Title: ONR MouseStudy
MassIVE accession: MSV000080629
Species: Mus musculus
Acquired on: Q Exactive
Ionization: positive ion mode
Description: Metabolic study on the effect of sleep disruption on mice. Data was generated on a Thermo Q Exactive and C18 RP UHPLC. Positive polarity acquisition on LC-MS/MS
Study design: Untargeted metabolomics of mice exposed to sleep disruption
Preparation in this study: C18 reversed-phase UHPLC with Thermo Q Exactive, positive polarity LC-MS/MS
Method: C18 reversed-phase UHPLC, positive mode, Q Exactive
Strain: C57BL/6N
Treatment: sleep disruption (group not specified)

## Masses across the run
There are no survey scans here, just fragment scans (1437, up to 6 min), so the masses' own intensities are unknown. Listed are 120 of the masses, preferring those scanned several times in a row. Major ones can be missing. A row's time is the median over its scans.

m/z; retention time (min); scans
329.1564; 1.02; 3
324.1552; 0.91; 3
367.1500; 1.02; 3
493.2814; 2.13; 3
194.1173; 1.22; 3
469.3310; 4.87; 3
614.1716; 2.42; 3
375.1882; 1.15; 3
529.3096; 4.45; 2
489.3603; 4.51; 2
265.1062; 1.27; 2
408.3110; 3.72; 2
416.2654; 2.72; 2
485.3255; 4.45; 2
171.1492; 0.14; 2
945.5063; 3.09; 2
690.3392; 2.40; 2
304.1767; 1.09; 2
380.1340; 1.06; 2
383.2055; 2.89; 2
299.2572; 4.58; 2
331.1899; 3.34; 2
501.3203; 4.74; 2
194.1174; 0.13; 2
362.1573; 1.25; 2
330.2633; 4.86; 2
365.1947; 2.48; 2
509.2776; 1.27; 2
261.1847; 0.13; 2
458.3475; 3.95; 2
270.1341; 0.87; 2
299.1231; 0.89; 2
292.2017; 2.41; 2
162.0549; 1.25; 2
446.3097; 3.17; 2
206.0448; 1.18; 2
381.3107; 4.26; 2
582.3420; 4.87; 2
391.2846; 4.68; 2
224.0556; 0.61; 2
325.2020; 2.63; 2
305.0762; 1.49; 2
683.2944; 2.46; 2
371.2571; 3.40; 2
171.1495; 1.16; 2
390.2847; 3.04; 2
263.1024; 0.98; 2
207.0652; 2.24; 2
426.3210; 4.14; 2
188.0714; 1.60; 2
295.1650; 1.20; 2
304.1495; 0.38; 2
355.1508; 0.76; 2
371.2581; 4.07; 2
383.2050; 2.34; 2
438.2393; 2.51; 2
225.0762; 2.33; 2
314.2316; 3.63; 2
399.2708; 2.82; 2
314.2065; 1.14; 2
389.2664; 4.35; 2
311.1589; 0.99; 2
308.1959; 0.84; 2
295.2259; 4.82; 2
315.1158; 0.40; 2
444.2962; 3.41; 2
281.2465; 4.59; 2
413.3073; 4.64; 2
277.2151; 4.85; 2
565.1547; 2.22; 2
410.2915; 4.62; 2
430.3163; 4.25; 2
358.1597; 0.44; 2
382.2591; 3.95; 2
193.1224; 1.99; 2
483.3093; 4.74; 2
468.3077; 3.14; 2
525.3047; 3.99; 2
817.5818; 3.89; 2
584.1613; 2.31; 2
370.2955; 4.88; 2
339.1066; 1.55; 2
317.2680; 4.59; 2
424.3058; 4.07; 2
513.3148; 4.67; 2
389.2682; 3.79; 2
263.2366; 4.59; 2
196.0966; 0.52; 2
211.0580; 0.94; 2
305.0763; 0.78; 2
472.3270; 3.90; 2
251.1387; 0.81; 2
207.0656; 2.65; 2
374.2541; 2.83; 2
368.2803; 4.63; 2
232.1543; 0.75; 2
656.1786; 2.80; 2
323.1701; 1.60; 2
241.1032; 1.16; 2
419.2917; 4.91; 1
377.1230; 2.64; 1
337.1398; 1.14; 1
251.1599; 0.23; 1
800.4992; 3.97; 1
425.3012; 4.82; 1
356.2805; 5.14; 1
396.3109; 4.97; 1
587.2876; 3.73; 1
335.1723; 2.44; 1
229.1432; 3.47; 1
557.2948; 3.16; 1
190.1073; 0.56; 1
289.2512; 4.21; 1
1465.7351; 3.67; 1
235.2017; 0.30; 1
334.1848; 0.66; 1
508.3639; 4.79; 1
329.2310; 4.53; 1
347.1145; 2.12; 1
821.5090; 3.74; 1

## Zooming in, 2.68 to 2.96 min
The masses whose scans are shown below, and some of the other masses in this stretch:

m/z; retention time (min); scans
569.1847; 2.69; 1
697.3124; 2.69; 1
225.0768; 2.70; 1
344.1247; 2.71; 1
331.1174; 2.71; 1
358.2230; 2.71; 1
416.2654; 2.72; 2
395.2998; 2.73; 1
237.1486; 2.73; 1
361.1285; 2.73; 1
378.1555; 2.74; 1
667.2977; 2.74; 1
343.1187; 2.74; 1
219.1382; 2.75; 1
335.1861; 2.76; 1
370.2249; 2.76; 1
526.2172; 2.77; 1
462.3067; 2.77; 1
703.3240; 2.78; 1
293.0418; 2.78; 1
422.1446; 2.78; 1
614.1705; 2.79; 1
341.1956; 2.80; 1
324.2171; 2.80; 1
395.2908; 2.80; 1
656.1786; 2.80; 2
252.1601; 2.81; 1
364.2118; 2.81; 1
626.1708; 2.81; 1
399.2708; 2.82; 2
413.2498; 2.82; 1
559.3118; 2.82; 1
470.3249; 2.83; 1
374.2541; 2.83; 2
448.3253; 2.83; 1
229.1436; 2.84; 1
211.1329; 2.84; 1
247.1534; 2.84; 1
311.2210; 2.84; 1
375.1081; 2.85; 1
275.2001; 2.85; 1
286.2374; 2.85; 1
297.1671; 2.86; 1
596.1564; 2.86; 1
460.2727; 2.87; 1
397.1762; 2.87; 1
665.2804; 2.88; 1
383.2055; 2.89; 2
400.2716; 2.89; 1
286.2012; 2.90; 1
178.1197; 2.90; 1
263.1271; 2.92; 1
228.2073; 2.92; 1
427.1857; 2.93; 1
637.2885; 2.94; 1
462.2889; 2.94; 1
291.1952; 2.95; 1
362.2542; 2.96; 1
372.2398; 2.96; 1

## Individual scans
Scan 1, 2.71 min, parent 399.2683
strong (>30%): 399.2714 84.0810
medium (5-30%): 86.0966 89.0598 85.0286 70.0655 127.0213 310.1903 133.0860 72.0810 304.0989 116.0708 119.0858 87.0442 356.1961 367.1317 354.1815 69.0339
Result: By mass alone: 119.0858 C9H11+, 116.0708 C5H10NO2+, 89.0598 C4H9O2+, 87.0442 C4H7O2+, 86.0966 C5H12N+, 85.0286 C4H5O2+, 84.0810 C5H10N+, 72.0810 C4H10N+, 70.0655 C4H8N+, 69.0339 C4H5O+. Commonly read as 89.0598 (polyethylene glycol unit), 86.0966 (leucine or isoleucine immonium), 84.0810 (lysine or pipecolate immonium), though other structures fit.

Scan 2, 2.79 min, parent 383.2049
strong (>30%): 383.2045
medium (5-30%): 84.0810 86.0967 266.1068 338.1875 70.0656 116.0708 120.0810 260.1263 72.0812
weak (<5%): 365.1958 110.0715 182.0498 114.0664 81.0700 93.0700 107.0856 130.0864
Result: Precursor loses H2O to 365.1958. By mass alone: 130.0864 C6H12NO2+, 120.0810 C8H10N+, 116.0708 C5H10NO2+, 107.0856 C8H11+, 93.0700 C7H9+, 86.0967 C5H12N+, 84.0810 C5H10N+, 81.0700 C6H9+, 72.0812 C4H10N+, 70.0656 C4H8N+. Commonly read as 120.0810 (phenylalanine immonium), 86.0967 (leucine or isoleucine immonium), 84.0810 (lysine or pipecolate immonium), though other structures fit. Ranked ion formulas (unconfirmed): C14H32N4O6P+, score 0.27.

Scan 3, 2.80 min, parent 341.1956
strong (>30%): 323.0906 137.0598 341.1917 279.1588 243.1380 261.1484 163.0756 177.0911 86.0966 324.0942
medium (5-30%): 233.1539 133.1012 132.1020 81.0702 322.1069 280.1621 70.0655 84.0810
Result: By mass alone: 133.1012 C10H13+, 86.0966 C5H12N+, 84.0810 C5H10N+, 81.0702 C6H9+, 70.0655 C4H8N+. Commonly read as 86.0966 (leucine or isoleucine immonium), though other structures fit.

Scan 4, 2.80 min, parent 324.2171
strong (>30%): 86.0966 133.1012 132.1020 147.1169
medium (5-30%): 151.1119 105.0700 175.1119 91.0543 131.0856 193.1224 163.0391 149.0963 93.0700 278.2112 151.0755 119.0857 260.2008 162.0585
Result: JA-L-Ile, CCC=CCC1C(=O)CCC1CC(=O)NC(C(=O)O)C(C)CC or a close isomer (C18H29NO4, [M+H]+). Confidence 0.92.
Peak formulas, by exact mass: 86.0966 C5H12N+; 91.0543 C7H7+; 93.0700 C7H9+; 105.0700 C8H9+; 119.0857 C9H11+; 131.0856 C10H11+ (loss of C8H19NO4); 132.1020 C6H14NO2+ (loss of C12H16O2); 133.1012 C10H13+ (loss of C8H17NO4); 147.1169 C11H15+ (loss of C7H15NO4); 149.0963 C10H13O+ (loss of C8H17NO3); 151.0755 C9H11O2+ (loss of C9H19NO2); 151.1119 C10H15O+ (loss of C8H15NO3); 163.0391 C9H7O3+; 175.1119 C12H15O+ (loss of C6H15NO3); 193.1224 C12H17O2+ (loss of C6H13NO2); 260.2008 C17H26NO+ (loss of CH2O2 + H2O); 278.2112 C17H28NO2+ (loss of CH2O2)

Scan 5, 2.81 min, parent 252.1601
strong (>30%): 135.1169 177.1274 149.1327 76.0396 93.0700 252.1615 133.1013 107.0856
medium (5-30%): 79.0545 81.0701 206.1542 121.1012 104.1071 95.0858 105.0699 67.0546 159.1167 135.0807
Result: Precursor loses CH2O2 to 206.1542, C2H5NO2 to 177.1274. Ranked ion formulas (unconfirmed): C14H22NO3+, score 0.90. If right, neutral C14H21NO3, [M+H]+. If C14H22NO3+: assigned ions: 206.1542 C13H20NO+, 177.1274 C12H17O+, 159.1167 C12H15+, 149.1327 C11H17+, 135.1169 C10H15+, 135.0807 C9H11O+, 133.1013 C10H13+, 107.0856 C8H11+, 105.0699 C8H9+, 104.1071 C5H14NO+, 95.0858 C7H11+, 93.0700 C7H9+, 81.0701 C6H9+, 79.0545 C6H7+, 76.0396 C2H6NO2+, 67.0546 C5H7+.

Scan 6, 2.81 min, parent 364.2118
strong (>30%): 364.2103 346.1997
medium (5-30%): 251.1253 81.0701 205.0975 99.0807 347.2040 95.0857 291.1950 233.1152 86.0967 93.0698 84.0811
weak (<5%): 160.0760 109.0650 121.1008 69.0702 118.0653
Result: Ion C18H31NNaO5+, likely [M+Na]+ of C18H31NO5; structure open. Confidence 0.96.
Peak formulas, by exact mass: 69.0702 C5H9+; 81.0701 C6H9+; 84.0811 C5H10N+; 86.0967 C5H12N+; 93.0698 C7H9+; 95.0857 C7H11+; 99.0807 C6H11O+; 109.0650 C7H9O+; 118.0653 C8H8N+; 160.0760 C10H10NO+; 233.1152 C12H18NaO3+ (loss of C6H13NO2); 251.1253 C12H20NaO4+ (loss of C6H11NO); 291.1950 C18H27O3+; 346.1997 C18H29NNaO4+ (loss of H2O); 364.2103 C18H31NNaO5+ (precursor)

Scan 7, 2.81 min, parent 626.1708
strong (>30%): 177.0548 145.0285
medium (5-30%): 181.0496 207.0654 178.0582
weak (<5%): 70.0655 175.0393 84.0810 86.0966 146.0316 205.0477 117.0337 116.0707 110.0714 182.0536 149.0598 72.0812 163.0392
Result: Ion C27H32NO16+, likely [M+NH4]+ of C27H28O16; structure open. Confidence 0.74.
Peak formulas, by exact mass: 145.0285 C9H5O2+; 175.0393 C10H7O3+; 177.0548 C10H9O3+; 181.0496 C9H9O4+; 207.0654 C11H11O4+

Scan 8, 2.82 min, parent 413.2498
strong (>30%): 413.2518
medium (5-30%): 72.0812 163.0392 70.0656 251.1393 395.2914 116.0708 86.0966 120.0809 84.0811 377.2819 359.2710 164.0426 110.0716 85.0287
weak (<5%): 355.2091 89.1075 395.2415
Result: By mass alone: 120.0809 C8H10N+, 116.0708 C5H10NO2+, 89.1075 C4H13N2+, 86.0966 C5H12N+, 85.0287 C4H5O2+, 84.0811 C5H10N+, 72.0812 C4H10N+, 70.0656 C4H8N+. Commonly read as 120.0809 (phenylalanine immonium), 86.0966 (leucine or isoleucine immonium), 84.0811 (lysine or pipecolate immonium), though other structures fit.

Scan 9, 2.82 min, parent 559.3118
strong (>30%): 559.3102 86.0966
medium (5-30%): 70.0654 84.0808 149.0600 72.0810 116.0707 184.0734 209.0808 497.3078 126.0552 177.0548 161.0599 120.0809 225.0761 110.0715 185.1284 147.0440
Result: By mass alone: 126.0552 C6H8NO2+, 120.0809 C8H10N+, 116.0707 C5H10NO2+, 86.0966 C5H12N+, 84.0808 C5H10N+, 72.0810 C4H10N+, 70.0654 C4H8N+. Commonly read as 120.0809 (phenylalanine immonium), 84.0808 (lysine or pipecolate immonium), 70.0654 (proline immonium), though other structures fit.

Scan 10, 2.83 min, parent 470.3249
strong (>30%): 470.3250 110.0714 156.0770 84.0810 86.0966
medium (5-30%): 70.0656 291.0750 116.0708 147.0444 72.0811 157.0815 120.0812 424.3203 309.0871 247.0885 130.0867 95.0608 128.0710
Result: Precursor loses CH2O2 to 424.3203. By mass alone: 130.0867 C6H12NO2+, 128.0710 C6H10NO2+, 120.0812 C8H10N+, 116.0708 C5H10NO2+, 95.0608 C5H7N2+, 86.0966 C5H12N+, 84.0810 C5H10N+, 72.0811 C4H10N+, 70.0656 C4H8N+. Commonly read as 120.0812 (phenylalanine immonium), 86.0966 (leucine or isoleucine immonium), 84.0810 (lysine or pipecolate immonium), though other structures fit.

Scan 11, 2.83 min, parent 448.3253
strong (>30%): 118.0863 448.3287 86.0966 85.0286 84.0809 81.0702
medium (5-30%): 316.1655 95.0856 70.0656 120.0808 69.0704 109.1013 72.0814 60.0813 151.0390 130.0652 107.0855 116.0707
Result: Ranked ion formulas (unconfirmed): C23H46NO7+, score 0.53. If C23H46NO7+: fragments: 151.0390 C8H7O3+, 109.1013 C8H13+, 107.0855 C8H11+, 95.0856 C7H11+, 85.0286 C4H5O2+, 81.0702 C6H9+, 69.0704 C5H9+.

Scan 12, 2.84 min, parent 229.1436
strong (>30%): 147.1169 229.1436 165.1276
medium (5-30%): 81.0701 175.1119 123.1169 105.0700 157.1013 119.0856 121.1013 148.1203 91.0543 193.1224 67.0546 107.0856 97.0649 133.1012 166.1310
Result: C12H20O4, seen as [M+H]+: FA 12:2;O2.
Peak formulas, by exact mass: 67.0546 C5H7+ (loss of C7H14O4); 81.0701 C6H9+ (loss of C6H12O4); 91.0543 C7H7+; 97.0649 C6H9O+ (loss of C6H12O3); 105.0700 C8H9+; 107.0856 C8H11+ (loss of C4H10O4); 119.0856 C9H11+; 123.1169 C9H15+ (loss of C3H6O4); 133.1012 C10H13+; 147.1169 C11H15+; 157.1013 C12H13+; 165.1276 C11H17O+ (loss of CH2O2 + H2O); 175.1119 C12H15O+ (loss of 3 H2O); 193.1224 C12H17O2+ (loss of 2 H2O); 229.1436 C12H21O4+ (precursor)

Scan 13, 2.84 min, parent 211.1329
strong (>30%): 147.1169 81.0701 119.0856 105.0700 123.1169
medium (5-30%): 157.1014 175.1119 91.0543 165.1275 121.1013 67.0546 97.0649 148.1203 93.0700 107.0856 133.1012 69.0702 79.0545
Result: Comes out with scan 12, and the two masses fit one molecule, C12H20O4, as [M+H]+ there and [M+H-H2O]+ here. The ion is then C12H19O3+.
Peak formulas, by exact mass: 67.0546 C5H7+ (loss of C7H12O3); 69.0702 C5H9+ (loss of C7H10O3); 79.0545 C6H7+ (loss of C6H12O3); 81.0701 C6H9+ (loss of C6H10O3); 91.0543 C7H7+ (loss of C5H12O3); 93.0700 C7H9+ (loss of C5H10O3); 97.0649 C6H9O+ (loss of C6H10O2); 105.0700 C8H9+ (loss of C4H10O3); 107.0856 C8H11+ (loss of C4H8O3); 119.0856 C9H11+ (loss of C3H8O3); 123.1169 C9H15+ (loss of C3H4O3); 133.1012 C10H13+ (loss of C2H6O3); 147.1169 C11H15+ (loss of CH2O2 + H2O); 157.1014 C12H13+ (loss of 3 H2O); 165.1275 C11H17O+ (loss of CH2O2); 175.1119 C12H15O+ (loss of 2 H2O)

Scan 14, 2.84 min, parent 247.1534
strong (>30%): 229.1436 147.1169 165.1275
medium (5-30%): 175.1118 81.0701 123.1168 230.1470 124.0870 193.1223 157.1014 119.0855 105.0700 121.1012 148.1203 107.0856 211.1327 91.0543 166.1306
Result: Ion C12H23O5+, likely [M+H]+ of C12H22O5; structure open. Confidence 0.99.
Peak formulas, by exact mass: 81.0701 C6H9+ (loss of C6H14O5); 91.0543 C7H7+; 105.0700 C8H9+; 107.0856 C8H11+; 119.0855 C9H11+; 123.1168 C9H15+ (loss of C3H8O5); 147.1169 C11H15+; 157.1014 C12H13+; 165.1275 C11H17O+; 175.1118 C12H15O+; 193.1223 C12H17O2+ (loss of 3 H2O); 211.1327 C12H19O3+ (loss of 2 H2O); 229.1436 C12H21O4+ (loss of H2O)

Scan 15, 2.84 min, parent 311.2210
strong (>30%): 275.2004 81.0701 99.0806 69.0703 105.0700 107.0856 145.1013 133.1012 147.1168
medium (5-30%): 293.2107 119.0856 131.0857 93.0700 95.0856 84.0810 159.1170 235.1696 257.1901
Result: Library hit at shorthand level: FA 18:2;O3 | C18H32O5 | [M+H-H2O]+.
Peak formulas, by exact mass: 69.0703 C5H9+; 81.0701 C6H9+; 93.0700 C7H9+; 95.0856 C7H11+; 105.0700 C8H9+; 107.0856 C8H11+; 119.0856 C9H11+ (loss of C9H20O4); 131.0857 C10H11+; 133.1012 C10H13+ (loss of C8H18O4); 145.1013 C11H13+; 147.1168 C11H15+ (loss of C7H16O4); 159.1170 C12H15+; 235.1696 C15H23O2+ (loss of C3H8O2); 257.1901 C18H25O+ (loss of 3 H2O); 275.2004 C18H27O2+ (loss of 2 H2O); 293.2107 C18H29O3+ (loss of H2O)

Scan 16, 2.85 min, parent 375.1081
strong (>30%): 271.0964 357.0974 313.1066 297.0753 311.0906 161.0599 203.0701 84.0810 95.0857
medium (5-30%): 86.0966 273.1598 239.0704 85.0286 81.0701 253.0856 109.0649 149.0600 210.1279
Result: Precursor loses H2O to 357.0974. Ranked ion formulas (unconfirmed): C20H15N4O4+, score 0.63. If right, neutral C20H14N4O4, [M+H]+. If C20H15N4O4+: assigned ions: 357.0974 C20H13N4O3+, 253.0856 C16H13O3+, 239.0704 C15H11O3+, 203.0701 C12H11O3+, 161.0599 C10H9O2+, 149.0600 C9H9O2+, 85.0286 C4H5O2+.

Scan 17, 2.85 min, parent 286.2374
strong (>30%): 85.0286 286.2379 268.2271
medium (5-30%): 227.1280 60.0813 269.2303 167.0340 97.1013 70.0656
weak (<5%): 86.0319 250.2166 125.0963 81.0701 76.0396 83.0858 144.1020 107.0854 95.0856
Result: Best ion formula, uncertain: C16H32NO3+. Confidence 0.69.
Peak formulas, by exact mass: 60.0813 C3H10N+; 70.0656 C4H8N+; 85.0286 C4H5O2+; 97.1013 C7H13+ (loss of C9H19NO3); 268.2271 C16H30NO2+ (loss of H2O); 286.2379 C16H32NO3+ (precursor)

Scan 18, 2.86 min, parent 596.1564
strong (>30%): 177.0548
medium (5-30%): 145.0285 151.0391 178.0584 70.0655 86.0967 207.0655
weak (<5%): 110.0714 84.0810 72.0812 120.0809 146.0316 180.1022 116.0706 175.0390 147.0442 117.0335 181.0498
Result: Ion formula C26H30NO15+; adduct and structure open. Confidence 0.96.
Peak formulas, by exact mass: 145.0285 C9H5O2+; 151.0391 C8H7O3+; 177.0548 C10H9O3+; 207.0655 C11H11O4+

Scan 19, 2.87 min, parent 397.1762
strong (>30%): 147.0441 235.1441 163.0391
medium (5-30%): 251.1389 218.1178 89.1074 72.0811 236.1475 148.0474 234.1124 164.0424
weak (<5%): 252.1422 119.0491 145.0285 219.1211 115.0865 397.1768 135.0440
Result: Likely O=C(C=Cc1ccc(O)cc1)NCCCCNC(=O)C=Cc1ccc(O)c(O)c1 (C22H24N2O5, [M+H]+). Confidence 0.75.
Peak formulas, by exact mass: 72.0811 C4H10N+; 89.1074 C4H13N2+; 147.0441 C9H7O2+ coumaroyl acylium; 163.0391 C9H7O3+ caffeoyl acylium; 218.1178 C13H16NO2+ from *CCCCNC(=O)C=Cc1ccc(O)cc1; 234.1124 C13H16NO3+ from *CCCCNC(=O)C=Cc1ccc(O)c(O)c1; 235.1441 C13H19N2O2+ from *NCCCCNC(=O)C=Cc1ccc(O)cc1; 251.1389 C13H19N2O3+ from *NCCCCNC(=O)C=Cc1ccc(O)c(O)c1; 397.1768 C22H25N2O5+ (precursor)
Candidates for C22H24N2O5 [M+H]+, with the chance of each: O=C(C=Cc1ccc(O)cc1)NCCCCNC(=O)C=Cc1ccc(O)c(O)c1 (75%); other (25%)

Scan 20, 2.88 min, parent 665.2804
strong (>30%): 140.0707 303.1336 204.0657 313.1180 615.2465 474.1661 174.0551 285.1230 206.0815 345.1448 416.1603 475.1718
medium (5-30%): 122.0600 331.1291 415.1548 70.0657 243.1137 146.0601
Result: Best ion formula, uncertain: C34H41N4O10+. Confidence 0.56.
Peak formulas, by exact mass: 70.0657 C4H8N+; 122.0600 C7H8NO+; 140.0707 C7H10NO2+; 146.0601 C9H8NO+; 174.0551 C10H8NO2+; 204.0657 C11H10NO3+; 206.0815 C11H12NO3+; 243.1137 C14H15N2O2+; 285.1230 C16H17N2O3+; 303.1336 C16H19N2O4+; 313.1180 C17H17N2O4+; 331.1291 C17H19N2O5+; 345.1448 C18H21N2O5+; 415.1548 C26H23O5+; 416.1603 C24H22N3O4+; 474.1661 C26H24N3O6+ (loss of C8H17NO4); 475.1718 C23H27N2O9+ (loss of C11H14N2O); 615.2465 C33H35N4O8+

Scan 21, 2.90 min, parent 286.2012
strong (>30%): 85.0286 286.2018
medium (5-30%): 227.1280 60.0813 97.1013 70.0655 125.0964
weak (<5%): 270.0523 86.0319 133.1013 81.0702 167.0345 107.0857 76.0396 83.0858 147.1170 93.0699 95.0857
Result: acylcarnitine; CAR 8:1; C15H27NO4; [M+H]+.
Peak formulas, by exact mass: 60.0813 C3H10N+; 70.0655 C4H8N+; 81.0702 C6H9+; 85.0286 C4H5O2+; 97.1013 C7H13+ (loss of C8H15NO4); 107.0857 C8H11+ (loss of C7H17NO4); 125.0964 C8H13O+ (loss of C7H15NO3); 133.1013 C10H13+; 227.1280 C12H19O4+ (loss of C3H9N); 286.2018 C15H28NO4+ (precursor)

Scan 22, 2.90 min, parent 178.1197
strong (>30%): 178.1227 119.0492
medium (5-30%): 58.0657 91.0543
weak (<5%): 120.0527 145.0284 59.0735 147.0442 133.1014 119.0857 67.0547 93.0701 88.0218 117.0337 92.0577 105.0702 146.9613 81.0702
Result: Ion C11H16NO+, likely [M+H]+ of C11H15NO; structure open. Confidence 0.90.
Peak formulas, by exact mass: 58.0657 C3H8N+ (loss of C8H8O); 91.0543 C7H7+ (loss of C4H9NO); 119.0492 C8H7O+ (loss of C3H9N); 178.1227 C11H16NO+ (precursor)

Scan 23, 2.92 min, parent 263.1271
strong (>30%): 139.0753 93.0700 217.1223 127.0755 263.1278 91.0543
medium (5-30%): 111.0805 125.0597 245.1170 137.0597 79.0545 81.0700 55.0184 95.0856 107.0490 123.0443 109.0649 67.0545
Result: The ion is best explained as C15H19O4+.
Peak formulas, by exact mass: 55.0184 C3H3O+; 67.0545 C5H7+ (loss of C10H12O4); 79.0545 C6H7+ (loss of C9H12O4); 81.0700 C6H9+ (loss of C9H10O4); 91.0543 C7H7+ (loss of C8H12O4); 93.0700 C7H9+ (loss of C8H10O4); 95.0856 C7H11+ (loss of C8H8O4); 107.0490 C7H7O+ (loss of C8H12O3); 109.0649 C7H9O+ (loss of C8H10O3); 111.0805 C7H11O+ (loss of C8H8O3); 123.0443 C7H7O2+ (loss of C8H12O2); 125.0597 C7H9O2+ (loss of C8H10O2); 127.0755 C7H11O2+ (loss of C8H8O2); 137.0597 C8H9O2+ (loss of C7H10O2); 139.0753 C8H11O2+ (loss of C7H8O2); 217.1223 C14H17O2+ (loss of CH2O2); 245.1170 C15H17O3+ (loss of H2O); 263.1278 C15H19O4+ (precursor)

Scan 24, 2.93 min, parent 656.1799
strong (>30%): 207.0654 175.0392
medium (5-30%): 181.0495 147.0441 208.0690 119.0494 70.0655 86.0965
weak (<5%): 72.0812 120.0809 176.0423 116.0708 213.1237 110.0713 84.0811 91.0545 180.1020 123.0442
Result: Best ion formula, uncertain: C28H34NO17+. Confidence 0.80.
Peak formulas, by exact mass: 119.0494 C8H7O+; 147.0441 C9H7O2+; 175.0392 C10H7O3+; 181.0495 C9H9O4+; 207.0654 C11H11O4+

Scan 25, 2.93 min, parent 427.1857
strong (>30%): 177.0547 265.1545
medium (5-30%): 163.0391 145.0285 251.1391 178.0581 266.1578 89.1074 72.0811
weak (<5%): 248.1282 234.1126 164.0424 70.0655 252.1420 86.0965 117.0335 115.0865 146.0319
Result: Ion C23H27N2O6+, likely [M+H]+ of C23H26N2O6; structure open. Confidence 1.00.
Peak formulas, by exact mass: 72.0811 C4H10N+; 89.1074 C4H13N2+; 145.0285 C9H5O2+; 163.0391 C9H7O3+; 177.0547 C10H9O3+; 248.1282 C14H18NO3+ (loss of C9H9NO3); 251.1391 C13H19N2O3+ (loss of C10H8O3); 265.1545 C14H21N2O3+ (loss of C9H6O3)
Candidates for C23H26N2O6 [M+H]+, with the chance of each: COc1cc(C=CC(=O)NCCCCNC(=O)C=Cc2ccc(O)c(O)c2)ccc1O (in silico) (20%); other (80%)

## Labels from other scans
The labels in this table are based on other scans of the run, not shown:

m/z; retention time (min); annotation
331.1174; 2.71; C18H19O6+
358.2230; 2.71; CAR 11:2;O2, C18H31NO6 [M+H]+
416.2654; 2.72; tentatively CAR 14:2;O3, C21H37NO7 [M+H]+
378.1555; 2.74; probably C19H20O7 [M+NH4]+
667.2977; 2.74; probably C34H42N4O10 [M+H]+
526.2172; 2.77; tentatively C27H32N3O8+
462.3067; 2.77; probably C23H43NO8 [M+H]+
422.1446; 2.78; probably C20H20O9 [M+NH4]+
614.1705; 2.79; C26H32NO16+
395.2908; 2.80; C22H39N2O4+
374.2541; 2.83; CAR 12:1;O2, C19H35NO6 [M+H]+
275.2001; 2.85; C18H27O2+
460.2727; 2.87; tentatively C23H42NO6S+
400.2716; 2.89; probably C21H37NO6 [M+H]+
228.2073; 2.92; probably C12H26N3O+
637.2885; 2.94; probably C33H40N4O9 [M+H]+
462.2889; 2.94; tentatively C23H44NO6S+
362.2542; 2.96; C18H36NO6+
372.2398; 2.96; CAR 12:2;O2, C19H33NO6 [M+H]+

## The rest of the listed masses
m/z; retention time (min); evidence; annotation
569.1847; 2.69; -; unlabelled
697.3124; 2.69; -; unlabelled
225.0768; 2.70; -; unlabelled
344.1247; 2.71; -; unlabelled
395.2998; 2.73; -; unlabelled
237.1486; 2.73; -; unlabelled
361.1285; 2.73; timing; probably [M+H]+ of the molecule that gives 378.1555 (C19H20O7)
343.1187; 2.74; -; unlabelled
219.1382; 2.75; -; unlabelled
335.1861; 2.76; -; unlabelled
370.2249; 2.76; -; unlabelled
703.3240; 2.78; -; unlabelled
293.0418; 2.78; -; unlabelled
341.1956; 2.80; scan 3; unlabelled
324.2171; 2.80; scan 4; JA-L-Ile or an isomer, C18H29NO4 [M+H]+
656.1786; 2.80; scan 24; tentatively C28H34NO17+
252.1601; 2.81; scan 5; unlabelled
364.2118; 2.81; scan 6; probably C18H31NO5 [M+Na]+
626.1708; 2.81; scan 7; probably C27H28O16 [M+NH4]+
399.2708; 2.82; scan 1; unlabelled
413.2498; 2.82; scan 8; unlabelled
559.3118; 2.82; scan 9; unlabelled
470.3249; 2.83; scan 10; unlabelled
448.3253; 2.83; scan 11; unlabelled
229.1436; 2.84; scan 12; putatively FA 12:2;O2, C12H20O4 [M+H]+
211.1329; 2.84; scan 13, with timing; probably [M+H-H2O]+ of the molecule that gives 229.1436 (putatively FA 12:2;O2)
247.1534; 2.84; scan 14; probably C12H22O5 [M+H]+
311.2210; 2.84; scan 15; putatively FA 18:2;O3, C18H32O5 [M+H-H2O]+
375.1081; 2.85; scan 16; unlabelled
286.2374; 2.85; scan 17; tentatively C16H32NO3+
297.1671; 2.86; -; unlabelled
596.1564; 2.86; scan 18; C26H30NO15+
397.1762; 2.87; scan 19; likely O=C(C=Cc1ccc(O)cc1)NCCCCNC(=O)C=Cc1ccc(O)c(O)c1, C22H24N2O5 [M+H]+
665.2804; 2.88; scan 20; tentatively C34H41N4O10+
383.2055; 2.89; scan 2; unlabelled
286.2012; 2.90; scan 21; CAR 8:1, C15H27NO4 [M+H]+
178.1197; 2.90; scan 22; probably C11H15NO [M+H]+
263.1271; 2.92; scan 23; C15H19O4+
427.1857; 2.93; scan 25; probably C23H26N2O6 [M+H]+
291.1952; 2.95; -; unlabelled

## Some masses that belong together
- At 2.74 min, 2 masses probably come from one molecule, C19H20O7: 378.1555 [M+NH4]+ and 361.1285 [M+H]+.
- At 2.84 min, 2 masses probably come from one molecule, putatively FA 12:2;O2 (C12H20O4): 229.1436 [M+H]+ and 211.1329 [M+H-H2O]+.